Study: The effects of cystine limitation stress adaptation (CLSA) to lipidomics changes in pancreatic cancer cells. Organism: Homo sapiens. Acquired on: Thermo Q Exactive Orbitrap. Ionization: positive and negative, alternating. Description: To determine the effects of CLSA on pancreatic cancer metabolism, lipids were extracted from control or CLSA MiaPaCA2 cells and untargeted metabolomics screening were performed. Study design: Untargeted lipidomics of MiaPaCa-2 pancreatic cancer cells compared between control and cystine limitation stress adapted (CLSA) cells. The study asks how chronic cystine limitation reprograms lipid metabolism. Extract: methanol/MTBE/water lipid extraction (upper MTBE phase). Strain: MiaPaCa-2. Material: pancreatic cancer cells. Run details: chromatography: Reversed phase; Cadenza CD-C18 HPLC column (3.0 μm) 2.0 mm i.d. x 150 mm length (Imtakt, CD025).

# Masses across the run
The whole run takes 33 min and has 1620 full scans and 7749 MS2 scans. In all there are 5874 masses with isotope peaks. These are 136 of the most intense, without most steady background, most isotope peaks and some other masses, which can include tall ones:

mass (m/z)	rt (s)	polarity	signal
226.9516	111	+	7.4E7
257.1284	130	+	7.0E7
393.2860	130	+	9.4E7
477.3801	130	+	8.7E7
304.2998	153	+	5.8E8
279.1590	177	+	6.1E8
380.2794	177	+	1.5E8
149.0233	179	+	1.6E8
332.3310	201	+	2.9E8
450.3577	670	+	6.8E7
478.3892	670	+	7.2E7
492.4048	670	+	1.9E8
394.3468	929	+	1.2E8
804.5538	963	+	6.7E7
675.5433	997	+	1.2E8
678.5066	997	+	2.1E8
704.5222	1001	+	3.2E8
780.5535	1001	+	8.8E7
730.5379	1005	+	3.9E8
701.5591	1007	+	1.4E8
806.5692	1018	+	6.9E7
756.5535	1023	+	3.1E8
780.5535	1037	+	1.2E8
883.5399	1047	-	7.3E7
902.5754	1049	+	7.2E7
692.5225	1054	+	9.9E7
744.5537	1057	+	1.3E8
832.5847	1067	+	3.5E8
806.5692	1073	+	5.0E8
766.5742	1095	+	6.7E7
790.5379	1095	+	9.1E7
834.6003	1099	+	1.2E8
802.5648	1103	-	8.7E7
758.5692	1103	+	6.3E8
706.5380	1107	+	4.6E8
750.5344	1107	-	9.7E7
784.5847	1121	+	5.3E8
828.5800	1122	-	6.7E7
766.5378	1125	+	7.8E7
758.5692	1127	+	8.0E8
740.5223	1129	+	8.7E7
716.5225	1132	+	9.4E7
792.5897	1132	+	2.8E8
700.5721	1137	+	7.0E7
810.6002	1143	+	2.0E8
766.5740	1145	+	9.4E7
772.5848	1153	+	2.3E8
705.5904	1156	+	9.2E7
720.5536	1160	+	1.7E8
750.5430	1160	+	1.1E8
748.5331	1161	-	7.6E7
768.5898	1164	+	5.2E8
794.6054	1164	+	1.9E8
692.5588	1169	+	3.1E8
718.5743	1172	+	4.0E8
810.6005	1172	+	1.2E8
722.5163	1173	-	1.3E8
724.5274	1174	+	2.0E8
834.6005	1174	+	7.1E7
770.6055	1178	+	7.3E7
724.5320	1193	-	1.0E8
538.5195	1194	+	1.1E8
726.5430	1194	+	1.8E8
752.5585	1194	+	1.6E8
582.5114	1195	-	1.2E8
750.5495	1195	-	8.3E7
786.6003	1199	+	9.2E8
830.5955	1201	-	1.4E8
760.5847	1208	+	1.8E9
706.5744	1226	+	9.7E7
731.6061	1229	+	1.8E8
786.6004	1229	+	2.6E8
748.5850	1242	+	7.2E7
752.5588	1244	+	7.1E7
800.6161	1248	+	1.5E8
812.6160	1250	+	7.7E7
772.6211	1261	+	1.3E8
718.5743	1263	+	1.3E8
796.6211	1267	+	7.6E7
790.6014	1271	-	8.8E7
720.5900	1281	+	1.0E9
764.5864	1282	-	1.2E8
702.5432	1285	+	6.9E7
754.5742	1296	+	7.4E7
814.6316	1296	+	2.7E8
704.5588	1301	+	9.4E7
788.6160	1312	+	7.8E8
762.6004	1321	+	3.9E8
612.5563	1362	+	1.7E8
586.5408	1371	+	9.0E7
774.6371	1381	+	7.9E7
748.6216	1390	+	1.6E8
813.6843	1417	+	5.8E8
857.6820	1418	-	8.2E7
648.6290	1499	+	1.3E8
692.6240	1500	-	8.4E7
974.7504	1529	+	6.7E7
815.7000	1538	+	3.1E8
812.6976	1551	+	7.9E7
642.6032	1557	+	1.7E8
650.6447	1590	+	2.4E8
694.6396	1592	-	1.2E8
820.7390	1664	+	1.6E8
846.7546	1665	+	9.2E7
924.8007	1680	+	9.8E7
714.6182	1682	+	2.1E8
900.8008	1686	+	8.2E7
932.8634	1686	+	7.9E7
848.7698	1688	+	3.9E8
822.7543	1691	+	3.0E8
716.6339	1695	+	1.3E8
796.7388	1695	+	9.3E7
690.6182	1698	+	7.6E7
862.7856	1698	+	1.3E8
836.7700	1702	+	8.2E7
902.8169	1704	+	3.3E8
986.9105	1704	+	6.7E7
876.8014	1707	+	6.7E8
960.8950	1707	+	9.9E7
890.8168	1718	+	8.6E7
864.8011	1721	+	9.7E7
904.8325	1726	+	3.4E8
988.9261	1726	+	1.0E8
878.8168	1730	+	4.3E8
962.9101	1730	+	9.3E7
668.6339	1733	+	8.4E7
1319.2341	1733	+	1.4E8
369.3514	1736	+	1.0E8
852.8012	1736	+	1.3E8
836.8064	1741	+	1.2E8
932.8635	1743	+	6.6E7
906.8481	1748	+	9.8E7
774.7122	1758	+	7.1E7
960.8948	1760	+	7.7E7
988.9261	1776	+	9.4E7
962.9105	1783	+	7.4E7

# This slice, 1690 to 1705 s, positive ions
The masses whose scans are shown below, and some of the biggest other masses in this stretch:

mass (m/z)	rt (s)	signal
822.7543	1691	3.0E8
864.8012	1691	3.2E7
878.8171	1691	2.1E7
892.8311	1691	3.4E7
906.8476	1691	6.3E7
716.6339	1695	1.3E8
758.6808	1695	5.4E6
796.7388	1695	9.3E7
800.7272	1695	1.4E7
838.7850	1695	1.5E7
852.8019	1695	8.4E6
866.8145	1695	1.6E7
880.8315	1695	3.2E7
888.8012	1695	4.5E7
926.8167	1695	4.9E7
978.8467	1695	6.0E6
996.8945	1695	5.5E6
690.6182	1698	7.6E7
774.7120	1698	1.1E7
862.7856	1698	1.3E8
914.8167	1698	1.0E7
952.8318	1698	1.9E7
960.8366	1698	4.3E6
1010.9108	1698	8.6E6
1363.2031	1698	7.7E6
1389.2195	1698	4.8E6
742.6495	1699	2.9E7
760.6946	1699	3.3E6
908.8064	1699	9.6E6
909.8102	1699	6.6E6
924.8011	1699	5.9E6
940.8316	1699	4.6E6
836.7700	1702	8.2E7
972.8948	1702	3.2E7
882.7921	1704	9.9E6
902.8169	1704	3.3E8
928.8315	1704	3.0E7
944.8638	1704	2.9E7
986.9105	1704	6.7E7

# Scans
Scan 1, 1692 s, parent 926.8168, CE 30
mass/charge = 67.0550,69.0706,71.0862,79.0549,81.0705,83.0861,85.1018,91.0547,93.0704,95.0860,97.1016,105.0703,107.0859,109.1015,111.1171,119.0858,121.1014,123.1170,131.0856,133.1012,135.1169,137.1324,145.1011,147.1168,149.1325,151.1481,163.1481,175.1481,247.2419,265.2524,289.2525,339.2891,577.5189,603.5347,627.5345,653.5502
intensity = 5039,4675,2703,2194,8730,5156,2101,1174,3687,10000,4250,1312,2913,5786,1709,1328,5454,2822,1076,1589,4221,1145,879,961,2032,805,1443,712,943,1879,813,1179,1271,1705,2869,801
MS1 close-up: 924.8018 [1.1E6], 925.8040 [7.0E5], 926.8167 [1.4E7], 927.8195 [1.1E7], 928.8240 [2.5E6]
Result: Level 3: TG 56:5 | C59H104O6 | [M+NH4]+. Sum composition; the individual chains are not resolved.
Annotated peaks: 653.5502: C43H73O4+; 627.5345: C41H71O4+; 603.5347: C39H71O4+; 577.5189: C37H69O4+; 339.2891: C21H39O3+; 289.2525: C20H33O+; 265.2524: C18H33O+; 247.2419: C18H31+; 175.1481: C13H19+; 163.1481: C12H19+; 151.1481: C11H19+; 149.1325: C11H17+; 147.1168: C11H15+; 145.1011: C11H13+; 137.1324: C10H17+; 135.1169: C10H15+; 133.1012: C10H13+; 131.0856: C10H11+; 123.1170: C9H15+; 121.1014: C9H13+; 119.0858: C9H11+; 111.1171: C8H15+; 109.1015: C8H13+; 107.0859: C8H11+; 105.0703: C8H9+; 97.1016: C7H13+; 95.0860: C7H11+; 93.0704: C7H9+; 91.0547: C7H7+; 85.1018: C6H13+; 83.0861: C6H11+; 81.0705: C6H9+; 79.0549: C6H7+; 71.0862: C5H11+; 69.0706: C5H9+; 67.0550: C5H7+

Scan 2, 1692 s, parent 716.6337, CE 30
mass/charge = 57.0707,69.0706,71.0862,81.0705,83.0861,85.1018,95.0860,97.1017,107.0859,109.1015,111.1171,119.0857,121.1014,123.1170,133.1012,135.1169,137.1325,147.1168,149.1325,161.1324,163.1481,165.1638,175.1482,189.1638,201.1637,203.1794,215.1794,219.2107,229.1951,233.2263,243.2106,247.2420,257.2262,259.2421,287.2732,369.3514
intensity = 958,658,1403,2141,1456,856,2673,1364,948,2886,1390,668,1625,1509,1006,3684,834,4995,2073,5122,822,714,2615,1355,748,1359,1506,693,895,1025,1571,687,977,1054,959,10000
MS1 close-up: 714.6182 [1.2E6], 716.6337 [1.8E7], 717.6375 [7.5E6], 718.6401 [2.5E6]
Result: Lipid: CE 22:5 (C49H78O2, [M+NH4]+). The chain is known only by its carbons and double bonds.
Annotated peaks: 369.3514: C27H45+; 287.2732: C21H35+; 259.2421: C19H31+; 257.2262: C19H29+; 247.2420: C18H31+; 243.2106: C18H27+; 233.2263: C17H29+; 229.1951: C17H25+; 219.2107: C16H27+; 215.1794: C16H23+; 203.1794: C15H23+; 201.1637: C15H21+; 189.1638: C14H21+; 175.1482: C13H19+; 165.1638: C12H21+; 163.1481: C12H19+; 161.1324: C12H17+; 149.1325: C11H17+; 147.1168: C11H15+; 137.1325: C10H17+; 135.1169: C10H15+; 133.1012: C10H13+; 123.1170: C9H15+; 121.1014: C9H13+; 119.0857: C9H11+; 111.1171: C8H15+; 109.1015: C8H13+; 107.0859: C8H11+; 97.1017: C7H13+; 95.0860: C7H11+; 85.1018: C6H13+; 83.0861: C6H11+; 81.0705: C6H9+; 71.0862: C5H11+; 69.0706: C5H9+; 57.0707: C4H9+

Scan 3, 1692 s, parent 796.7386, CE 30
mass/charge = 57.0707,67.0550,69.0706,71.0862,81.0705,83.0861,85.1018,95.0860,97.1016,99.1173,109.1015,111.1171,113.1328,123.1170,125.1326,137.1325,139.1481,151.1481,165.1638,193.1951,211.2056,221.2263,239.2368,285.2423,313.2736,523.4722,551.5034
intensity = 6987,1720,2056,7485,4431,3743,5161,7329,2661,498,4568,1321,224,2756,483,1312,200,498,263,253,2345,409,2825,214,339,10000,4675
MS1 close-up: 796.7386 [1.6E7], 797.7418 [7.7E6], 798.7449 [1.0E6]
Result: [M+NH4]+ of TG 46:0, C49H94O6 (rule-based lipid annotation).
Annotated peaks: 551.5034: C35H67O4+; 523.4722: C33H63O4+; 239.2368: C16H31O+; 221.2263: C16H29+; 211.2056: C14H27O+; 151.1481: C11H19+; 137.1325: C10H17+; 125.1326: C9H17+; 123.1170: C9H15+; 111.1171: C8H15+; 109.1015: C8H13+; 99.1173: C7H15+; 97.1016: C7H13+; 95.0860: C7H11+; 85.1018: C6H13+; 83.0861: C6H11+; 81.0705: C6H9+; 71.0862: C5H11+; 69.0706: C5H9+; 67.0550: C5H7+; 57.0707: C4H9+

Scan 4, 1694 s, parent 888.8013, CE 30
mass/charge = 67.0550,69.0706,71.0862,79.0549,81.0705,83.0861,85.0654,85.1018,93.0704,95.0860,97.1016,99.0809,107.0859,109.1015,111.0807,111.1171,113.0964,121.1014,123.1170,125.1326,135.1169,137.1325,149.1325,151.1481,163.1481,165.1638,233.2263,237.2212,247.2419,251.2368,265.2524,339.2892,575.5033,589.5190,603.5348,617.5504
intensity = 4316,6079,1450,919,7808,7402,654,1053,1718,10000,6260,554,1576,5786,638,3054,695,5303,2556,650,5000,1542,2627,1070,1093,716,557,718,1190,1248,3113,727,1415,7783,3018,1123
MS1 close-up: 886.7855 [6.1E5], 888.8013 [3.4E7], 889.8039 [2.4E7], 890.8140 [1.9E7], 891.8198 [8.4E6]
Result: Lipid: TG 53:3 (C56H102O6, [M+NH4]+).
Annotated peaks: 617.5504: C40H73O4+; 603.5348: C39H71O4+; 589.5190: C38H69O4+; 575.5033: C37H67O4+; 339.2892: C21H39O3+; 265.2524: C18H33O+; 251.2368: C17H31O+; 247.2419: C18H31+; 237.2212: C16H29O+; 233.2263: C17H29+; 165.1638: C12H21+; 163.1481: C12H19+; 151.1481: C11H19+; 149.1325: C11H17+; 137.1325: C10H17+; 135.1169: C10H15+; 125.1326: C9H17+; 123.1170: C9H15+; 121.1014: C9H13+; 113.0964: C7H13O+; 111.1171: C8H15+; 111.0807: C7H11O+; 109.1015: C8H13+; 107.0859: C8H11+; 99.0809: C6H11O+; 97.1016: C7H13+; 95.0860: C7H11+; 93.0704: C7H9+; 85.1018: C6H13+; 85.0654: C5H9O+; 83.0861: C6H11+; 81.0705: C6H9+; 79.0549: C6H7+; 71.0862: C5H11+; 69.0706: C5H9+; 67.0550: C5H7+

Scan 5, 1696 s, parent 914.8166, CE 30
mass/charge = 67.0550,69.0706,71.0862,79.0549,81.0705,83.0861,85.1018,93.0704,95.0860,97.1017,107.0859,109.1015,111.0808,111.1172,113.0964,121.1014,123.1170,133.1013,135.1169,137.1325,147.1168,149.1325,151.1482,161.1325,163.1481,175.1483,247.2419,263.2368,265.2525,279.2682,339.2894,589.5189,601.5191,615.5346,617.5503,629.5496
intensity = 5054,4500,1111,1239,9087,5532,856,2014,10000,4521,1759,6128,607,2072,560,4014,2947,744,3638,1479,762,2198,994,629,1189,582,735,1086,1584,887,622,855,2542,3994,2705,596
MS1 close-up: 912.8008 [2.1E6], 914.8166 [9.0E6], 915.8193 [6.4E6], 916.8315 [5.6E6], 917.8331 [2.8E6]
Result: Best ion formula, uncertain: C58H108NO6+.
Annotated peaks: 629.5496: C41H73O4+; 617.5503: C40H73O4+; 615.5346: C40H71O4+; 601.5191: C39H69O4+; 589.5189: C38H69O4+; 339.2894: C21H39O3+; 279.2682: C19H35O+; 265.2525: C18H33O+; 263.2368: C18H31O+; 247.2419: C18H31+; 175.1483: C13H19+; 163.1481: C12H19+; 161.1325: C12H17+; 151.1482: C11H19+; 149.1325: C11H17+; 147.1168: C11H15+; 137.1325: C10H17+; 135.1169: C10H15+; 133.1013: C10H13+; 123.1170: C9H15+; 121.1014: C9H13+; 113.0964: C7H13O+; 111.1172: C8H15+; 111.0808: C7H11O+; 109.1015: C8H13+; 107.0859: C8H11+; 97.1017: C7H13+; 95.0860: C7H11+; 93.0704: C7H9+; 85.1018: C6H13+; 83.0861: C6H11+; 81.0705: C6H9+; 79.0549: C6H7+; 71.0862: C5H11+; 69.0706: C5H9+; 67.0550: C5H7+

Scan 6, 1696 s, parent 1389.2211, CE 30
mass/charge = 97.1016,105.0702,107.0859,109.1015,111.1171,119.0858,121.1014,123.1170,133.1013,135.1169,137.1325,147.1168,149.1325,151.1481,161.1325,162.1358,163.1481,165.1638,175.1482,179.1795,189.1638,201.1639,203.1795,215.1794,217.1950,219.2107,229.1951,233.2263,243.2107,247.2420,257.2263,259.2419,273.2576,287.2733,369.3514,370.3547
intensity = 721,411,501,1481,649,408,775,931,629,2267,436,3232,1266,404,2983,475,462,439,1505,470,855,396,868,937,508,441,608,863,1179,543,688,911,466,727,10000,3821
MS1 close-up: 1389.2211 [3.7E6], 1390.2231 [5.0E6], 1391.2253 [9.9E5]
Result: Low-mass fragments fit 161.1325 C12H17+, 149.1325 C11H17+, 147.1168 C11H15+, 135.1169 C10H15+, 133.1013 C10H13+, 123.1170 C9H15+, 121.1014 C9H13+, 111.1171 C8H15+, 109.1015 C8H13+, 107.0859 C8H11+, 97.1016 C7H13+.

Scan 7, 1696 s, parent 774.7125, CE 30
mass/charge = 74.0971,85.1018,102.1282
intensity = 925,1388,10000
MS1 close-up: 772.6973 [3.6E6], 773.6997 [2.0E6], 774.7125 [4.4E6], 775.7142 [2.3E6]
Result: Best ion formula, uncertain: C53H92NO2+. Confidence 0.51.
Annotated peaks: 85.1018: C6H13+

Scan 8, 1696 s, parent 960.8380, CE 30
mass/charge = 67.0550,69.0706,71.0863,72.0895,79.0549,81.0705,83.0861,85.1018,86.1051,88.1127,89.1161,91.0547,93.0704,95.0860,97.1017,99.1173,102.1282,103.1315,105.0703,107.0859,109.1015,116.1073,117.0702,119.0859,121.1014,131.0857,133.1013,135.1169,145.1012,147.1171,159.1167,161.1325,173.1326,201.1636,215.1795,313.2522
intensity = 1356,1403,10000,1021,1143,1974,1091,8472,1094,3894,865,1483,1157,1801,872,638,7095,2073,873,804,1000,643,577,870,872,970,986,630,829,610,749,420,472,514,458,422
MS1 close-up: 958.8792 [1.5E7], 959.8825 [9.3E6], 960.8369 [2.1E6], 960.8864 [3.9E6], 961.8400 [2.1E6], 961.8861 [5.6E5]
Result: Low-mass fragments fit 159.1167 C12H15+, 147.1171 C11H15+, 145.1012 C11H13+, 135.1169 C10H15+, 133.1013 C10H13+, 131.0857 C10H11+, 121.1014 C9H13+, 119.0859 C9H11+, 117.0702 C9H9+, 116.1073 C6H14NO+, 109.1015 C8H13+, 107.0859 C8H11+, 105.0703 C8H9+, 102.1282 C6H16N+, 99.1173 C7H15+, 97.1017 C7H13+, 95.0860 C7H11+, 93.0704 C7H9+, 91.0547 C7H7+, 88.1127 C5H14N+, 85.1018 C6H13+, 83.0861 C6H11+, 81.0705 C6H9+, 79.0549 C6H7+, 71.0863 C5H11+, 69.0706 C5H9+, 67.0550 C5H7+. The spectrum may be mixed.

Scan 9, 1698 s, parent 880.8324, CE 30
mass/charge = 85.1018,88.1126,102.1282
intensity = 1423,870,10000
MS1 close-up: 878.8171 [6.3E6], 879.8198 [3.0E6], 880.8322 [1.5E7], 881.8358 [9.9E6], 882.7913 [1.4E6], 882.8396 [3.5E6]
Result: Best ion formula, uncertain: C55H110NO6+. Confidence 0.85.
Annotated peaks: 85.1018: C6H13+

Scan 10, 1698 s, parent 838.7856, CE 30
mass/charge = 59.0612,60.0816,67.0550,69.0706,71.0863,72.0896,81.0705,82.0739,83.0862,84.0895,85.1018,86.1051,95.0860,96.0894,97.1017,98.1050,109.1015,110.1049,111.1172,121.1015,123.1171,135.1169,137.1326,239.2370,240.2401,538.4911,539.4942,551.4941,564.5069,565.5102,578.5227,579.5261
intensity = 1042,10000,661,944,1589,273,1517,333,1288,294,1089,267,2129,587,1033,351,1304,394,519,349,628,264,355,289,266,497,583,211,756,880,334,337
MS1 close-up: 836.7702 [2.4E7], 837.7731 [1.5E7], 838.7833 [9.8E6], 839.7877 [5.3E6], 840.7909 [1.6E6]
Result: Ion formula C52H104NO6+; adduct and structure open. Confidence 0.96.
Annotated peaks: 123.1171: C9H15+; 111.1172: C8H15+; 109.1015: C8H13+; 97.1017: C7H13+; 95.0860: C7H11+; 85.1018: C6H13+; 83.0862: C6H11+; 81.0705: C6H9+; 71.0863: C5H11+; 69.0706: C5H9+; 67.0550: C5H7+

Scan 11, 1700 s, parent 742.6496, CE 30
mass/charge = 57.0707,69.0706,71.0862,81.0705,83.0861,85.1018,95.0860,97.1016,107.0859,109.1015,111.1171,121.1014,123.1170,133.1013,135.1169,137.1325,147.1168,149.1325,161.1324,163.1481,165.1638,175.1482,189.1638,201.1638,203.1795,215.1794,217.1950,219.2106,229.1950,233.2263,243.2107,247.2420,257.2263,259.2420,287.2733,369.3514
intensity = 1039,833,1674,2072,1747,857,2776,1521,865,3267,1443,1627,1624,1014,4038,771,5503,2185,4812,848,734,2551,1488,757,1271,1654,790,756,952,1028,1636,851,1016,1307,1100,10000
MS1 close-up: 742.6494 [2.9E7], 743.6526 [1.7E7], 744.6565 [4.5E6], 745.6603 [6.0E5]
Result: Fragments are those of a cholesteryl ester. Mass fits CE 24:6, C51H80O2, as [M+NH4]+. Double-bond position and branching are not determined.
Annotated peaks: 369.3514: C27H45+; 287.2733: C21H35+; 259.2420: C19H31+; 257.2263: C19H29+; 247.2420: C18H31+; 243.2107: C18H27+; 233.2263: C17H29+; 229.1950: C17H25+; 219.2106: C16H27+; 217.1950: C16H25+; 215.1794: C16H23+; 203.1795: C15H23+; 201.1638: C15H21+; 189.1638: C14H21+; 175.1482: C13H19+; 165.1638: C12H21+; 163.1481: C12H19+; 161.1324: C12H17+; 149.1325: C11H17+; 147.1168: C11H15+; 137.1325: C10H17+; 135.1169: C10H15+; 133.1013: C10H13+; 123.1170: C9H15+; 121.1014: C9H13+; 111.1171: C8H15+; 109.1015: C8H13+; 107.0859: C8H11+; 97.1016: C7H13+; 95.0860: C7H11+; 85.1018: C6H13+; 83.0861: C6H11+; 81.0705: C6H9+; 71.0862: C5H11+; 69.0706: C5H9+; 57.0707: C4H9+

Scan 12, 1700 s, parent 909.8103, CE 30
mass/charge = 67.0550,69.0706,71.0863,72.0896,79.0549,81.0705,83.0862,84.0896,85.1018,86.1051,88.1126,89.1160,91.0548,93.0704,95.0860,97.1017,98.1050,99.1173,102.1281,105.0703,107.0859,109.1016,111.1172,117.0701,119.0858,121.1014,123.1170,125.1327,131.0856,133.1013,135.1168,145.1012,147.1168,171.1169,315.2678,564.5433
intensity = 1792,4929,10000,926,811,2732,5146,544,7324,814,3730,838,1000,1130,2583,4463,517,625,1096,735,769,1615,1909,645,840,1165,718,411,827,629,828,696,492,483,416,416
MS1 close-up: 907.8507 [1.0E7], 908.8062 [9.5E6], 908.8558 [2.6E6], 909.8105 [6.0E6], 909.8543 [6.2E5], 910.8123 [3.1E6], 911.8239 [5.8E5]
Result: Low-mass fragments fit 145.1012 C11H13+, 135.1168 C10H15+, 133.1013 C10H13+, 131.0856 C10H11+, 123.1170 C9H15+, 121.1014 C9H13+, 119.0858 C9H11+, 117.0701 C9H9+, 111.1172 C8H15+, 109.1016 C8H13+, 107.0859 C8H11+, 105.0703 C8H9+, 102.1281 C6H16N+, 99.1173 C7H15+, 97.1017 C7H13+, 95.0860 C7H11+, 93.0704 C7H9+, 91.0548 C7H7+, 88.1126 C5H14N+, 85.1018 C6H13+, 83.0862 C6H11+, 81.0705 C6H9+, 79.0549 C6H7+, 71.0863 C5H11+, 69.0706 C5H9+, 67.0550 C5H7+.

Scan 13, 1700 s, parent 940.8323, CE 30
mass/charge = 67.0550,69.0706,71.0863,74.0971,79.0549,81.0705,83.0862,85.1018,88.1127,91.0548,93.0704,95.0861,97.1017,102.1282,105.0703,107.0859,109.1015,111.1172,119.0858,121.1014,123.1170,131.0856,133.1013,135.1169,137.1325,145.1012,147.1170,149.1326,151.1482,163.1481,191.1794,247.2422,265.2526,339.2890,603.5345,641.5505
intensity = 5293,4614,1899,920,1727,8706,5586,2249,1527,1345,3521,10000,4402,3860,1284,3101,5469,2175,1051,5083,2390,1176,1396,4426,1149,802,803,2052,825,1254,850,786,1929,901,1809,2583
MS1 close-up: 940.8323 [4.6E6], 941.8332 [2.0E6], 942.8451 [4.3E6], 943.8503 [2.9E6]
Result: Ion formula C60H110NO6+; adduct and structure open. Confidence 0.99. Class: Glycerolipids.
Annotated peaks: 641.5505: C42H73O4+; 603.5345: C39H71O4+; 339.2890: C21H39O3+; 265.2526: C18H33O+; 247.2422: C18H31+; 191.1794: C14H23+; 163.1481: C12H19+; 151.1482: C11H19+; 149.1326: C11H17+; 147.1170: C11H15+; 145.1012: C11H13+; 137.1325: C10H17+; 135.1169: C10H15+; 133.1013: C10H13+; 131.0856: C10H11+; 123.1170: C9H15+; 121.1014: C9H13+; 119.0858: C9H11+; 111.1172: C8H15+; 109.1015: C8H13+; 107.0859: C8H11+; 105.0703: C8H9+; 97.1017: C7H13+; 95.0861: C7H11+; 93.0704: C7H9+; 91.0548: C7H7+; 85.1018: C6H13+; 83.0862: C6H11+; 81.0705: C6H9+; 79.0549: C6H7+; 71.0863: C5H11+; 69.0706: C5H9+; 67.0550: C5H7+

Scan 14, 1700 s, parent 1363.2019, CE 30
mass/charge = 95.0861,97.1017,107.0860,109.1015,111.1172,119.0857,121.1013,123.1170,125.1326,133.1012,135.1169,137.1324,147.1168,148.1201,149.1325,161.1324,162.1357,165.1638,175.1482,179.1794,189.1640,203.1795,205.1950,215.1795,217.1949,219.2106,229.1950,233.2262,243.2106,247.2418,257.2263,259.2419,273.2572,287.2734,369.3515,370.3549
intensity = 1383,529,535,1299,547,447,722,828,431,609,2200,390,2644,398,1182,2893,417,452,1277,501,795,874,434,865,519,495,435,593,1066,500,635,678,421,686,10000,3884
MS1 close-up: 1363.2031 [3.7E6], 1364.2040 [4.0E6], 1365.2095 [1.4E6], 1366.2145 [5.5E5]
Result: Probably CE 20:4, C47H76O2, as [2M+NH4]+. This ion alone may not settle the call. Confidence 0.86.
Annotated peaks: 369.3515: C27H45+; 287.2734: C21H35+; 273.2572: C20H33+; 259.2419: C19H31+; 257.2263: C19H29+; 247.2418: C18H31+; 243.2106: C18H27+; 233.2262: C17H29+; 229.1950: C17H25+; 219.2106: C16H27+; 217.1949: C16H25+; 215.1795: C16H23+; 205.1950: C15H25+; 203.1795: C15H23+; 189.1640: C14H21+; 179.1794: C13H23+; 175.1482: C13H19+; 165.1638: C12H21+; 161.1324: C12H17+; 149.1325: C11H17+; 147.1168: C11H15+; 135.1169: C10H15+; 133.1012: C10H13+; 125.1326: C9H17+; 123.1170: C9H15+; 121.1013: C9H13+; 119.0857: C9H11+; 111.1172: C8H15+; 109.1015: C8H13+; 107.0860: C8H11+; 97.1017: C7H13+; 95.0861: C7H11+

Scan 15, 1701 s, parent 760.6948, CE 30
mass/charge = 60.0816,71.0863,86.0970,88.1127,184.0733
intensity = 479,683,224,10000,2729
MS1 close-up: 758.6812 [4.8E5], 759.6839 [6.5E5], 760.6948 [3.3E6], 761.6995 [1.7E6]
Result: Low-mass fragments fit 88.1127 C5H14N+, 71.0863 C5H11+.

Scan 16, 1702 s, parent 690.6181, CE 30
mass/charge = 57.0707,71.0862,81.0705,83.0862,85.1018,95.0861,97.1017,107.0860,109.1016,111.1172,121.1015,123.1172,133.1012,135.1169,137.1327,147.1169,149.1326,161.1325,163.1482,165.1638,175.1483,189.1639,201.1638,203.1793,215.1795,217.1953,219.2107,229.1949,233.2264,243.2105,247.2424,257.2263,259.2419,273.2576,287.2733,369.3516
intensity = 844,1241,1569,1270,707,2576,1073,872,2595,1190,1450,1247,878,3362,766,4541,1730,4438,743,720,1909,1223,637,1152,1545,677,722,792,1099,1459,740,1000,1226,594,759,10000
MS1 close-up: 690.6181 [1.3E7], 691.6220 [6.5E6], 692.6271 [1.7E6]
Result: Appears at about the same time as scan 14, and the two masses fit one molecule, C47H76O2, as [2M+NH4]+ there and [M+NH4]+ here. [M+NH4]+ of CE 20:4, C47H76O2 (rule-based lipid annotation).
Annotated peaks: 369.3516: C27H45+; 287.2733: C21H35+; 273.2576: C20H33+; 259.2419: C19H31+; 257.2263: C19H29+; 247.2424: C18H31+; 243.2105: C18H27+; 233.2264: C17H29+; 229.1949: C17H25+; 219.2107: C16H27+; 217.1953: C16H25+; 215.1795: C16H23+; 203.1793: C15H23+; 201.1638: C15H21+; 189.1639: C14H21+; 175.1483: C13H19+; 165.1638: C12H21+; 163.1482: C12H19+; 161.1325: C12H17+; 149.1326: C11H17+; 147.1169: C11H15+; 137.1327: C10H17+; 135.1169: C10H15+; 133.1012: C10H13+; 123.1172: C9H15+; 121.1015: C9H13+; 111.1172: C8H15+; 109.1016: C8H13+; 107.0860: C8H11+; 97.1017: C7H13+; 95.0861: C7H11+; 85.1018: C6H13+; 83.0862: C6H11+; 81.0705: C6H9+; 71.0862: C5H11+; 57.0707: C4H9+

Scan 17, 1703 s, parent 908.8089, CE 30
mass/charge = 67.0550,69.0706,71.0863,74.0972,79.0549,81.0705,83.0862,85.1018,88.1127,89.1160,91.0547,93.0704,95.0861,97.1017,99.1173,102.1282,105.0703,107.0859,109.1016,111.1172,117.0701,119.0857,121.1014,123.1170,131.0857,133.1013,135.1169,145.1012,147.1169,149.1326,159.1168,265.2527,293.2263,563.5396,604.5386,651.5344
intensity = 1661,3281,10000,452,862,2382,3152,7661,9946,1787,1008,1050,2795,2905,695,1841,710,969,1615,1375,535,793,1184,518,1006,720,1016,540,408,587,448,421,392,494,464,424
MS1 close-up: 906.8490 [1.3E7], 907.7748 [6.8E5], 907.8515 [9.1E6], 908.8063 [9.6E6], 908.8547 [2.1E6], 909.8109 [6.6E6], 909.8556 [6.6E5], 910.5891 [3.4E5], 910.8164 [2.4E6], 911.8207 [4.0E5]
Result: Best ion formula, uncertain: C59H106NO5+. This ion alone may not settle the call. Confidence 0.70.
Annotated peaks: 651.5344: C43H71O4+; 563.5396: C37H71O3+; 265.2527: C18H33O+; 159.1168: C12H15+; 149.1326: C11H17+; 147.1169: C11H15+; 145.1012: C11H13+; 135.1169: C10H15+; 133.1013: C10H13+; 131.0857: C10H11+; 123.1170: C9H15+; 121.1014: C9H13+; 119.0857: C9H11+; 117.0701: C9H9+; 111.1172: C8H15+; 109.1016: C8H13+; 107.0859: C8H11+; 105.0703: C8H9+; 102.1282: C6H16N+; 99.1173: C7H15+; 97.1017: C7H13+; 95.0861: C7H11+; 93.0704: C7H9+; 91.0547: C7H7+; 88.1127: C5H14N+; 85.1018: C6H13+; 83.0862: C6H11+; 81.0705: C6H9+; 79.0549: C6H7+; 74.0972: C4H12N+; 71.0863: C5H11+; 69.0706: C5H9+; 67.0550: C5H7+

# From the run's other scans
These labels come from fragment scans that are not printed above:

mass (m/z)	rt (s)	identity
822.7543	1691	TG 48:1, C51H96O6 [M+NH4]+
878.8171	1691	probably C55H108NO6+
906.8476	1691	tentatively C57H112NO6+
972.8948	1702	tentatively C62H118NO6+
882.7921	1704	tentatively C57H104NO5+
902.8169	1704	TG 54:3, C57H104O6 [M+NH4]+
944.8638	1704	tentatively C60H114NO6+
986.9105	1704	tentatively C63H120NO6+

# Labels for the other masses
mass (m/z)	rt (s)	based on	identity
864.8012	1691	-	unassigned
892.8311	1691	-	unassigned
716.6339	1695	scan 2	CE 22:5, C49H78O2 [M+NH4]+
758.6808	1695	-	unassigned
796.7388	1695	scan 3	TG 46:0, C49H94O6 [M+NH4]+
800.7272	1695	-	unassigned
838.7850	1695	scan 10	C52H104NO6+
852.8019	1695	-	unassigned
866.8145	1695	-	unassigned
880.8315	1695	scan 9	tentatively C55H110NO6+
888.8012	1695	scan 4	TG 53:3, C56H102O6 [M+NH4]+
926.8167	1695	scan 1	TG 56:5, C59H104O6 [M+NH4]+
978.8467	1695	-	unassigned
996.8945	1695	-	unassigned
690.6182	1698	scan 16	CE 20:4, C47H76O2 [M+NH4]+
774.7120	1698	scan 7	tentatively C53H92NO2+
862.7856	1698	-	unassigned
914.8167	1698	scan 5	tentatively C58H108NO6+
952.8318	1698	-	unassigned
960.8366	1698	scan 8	unassigned
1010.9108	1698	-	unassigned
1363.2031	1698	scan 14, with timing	probably [2M+NH4]+ of the molecule that gives 690.6182 (CE 20:4)
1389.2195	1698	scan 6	unassigned
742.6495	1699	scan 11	CE 24:6, C51H80O2 [M+NH4]+
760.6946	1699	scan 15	unassigned
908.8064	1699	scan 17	tentatively C59H106NO5+
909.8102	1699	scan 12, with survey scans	probably an isotope peak of 908.8064
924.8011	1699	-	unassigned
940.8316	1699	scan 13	C60H110NO6+
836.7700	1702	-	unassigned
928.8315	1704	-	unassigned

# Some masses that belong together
- At 1698 s, 2 masses probably come from one molecule, CE 20:4 (C47H76O2): 690.6182 [M+NH4]+ and 1363.2031 [2M+NH4]+.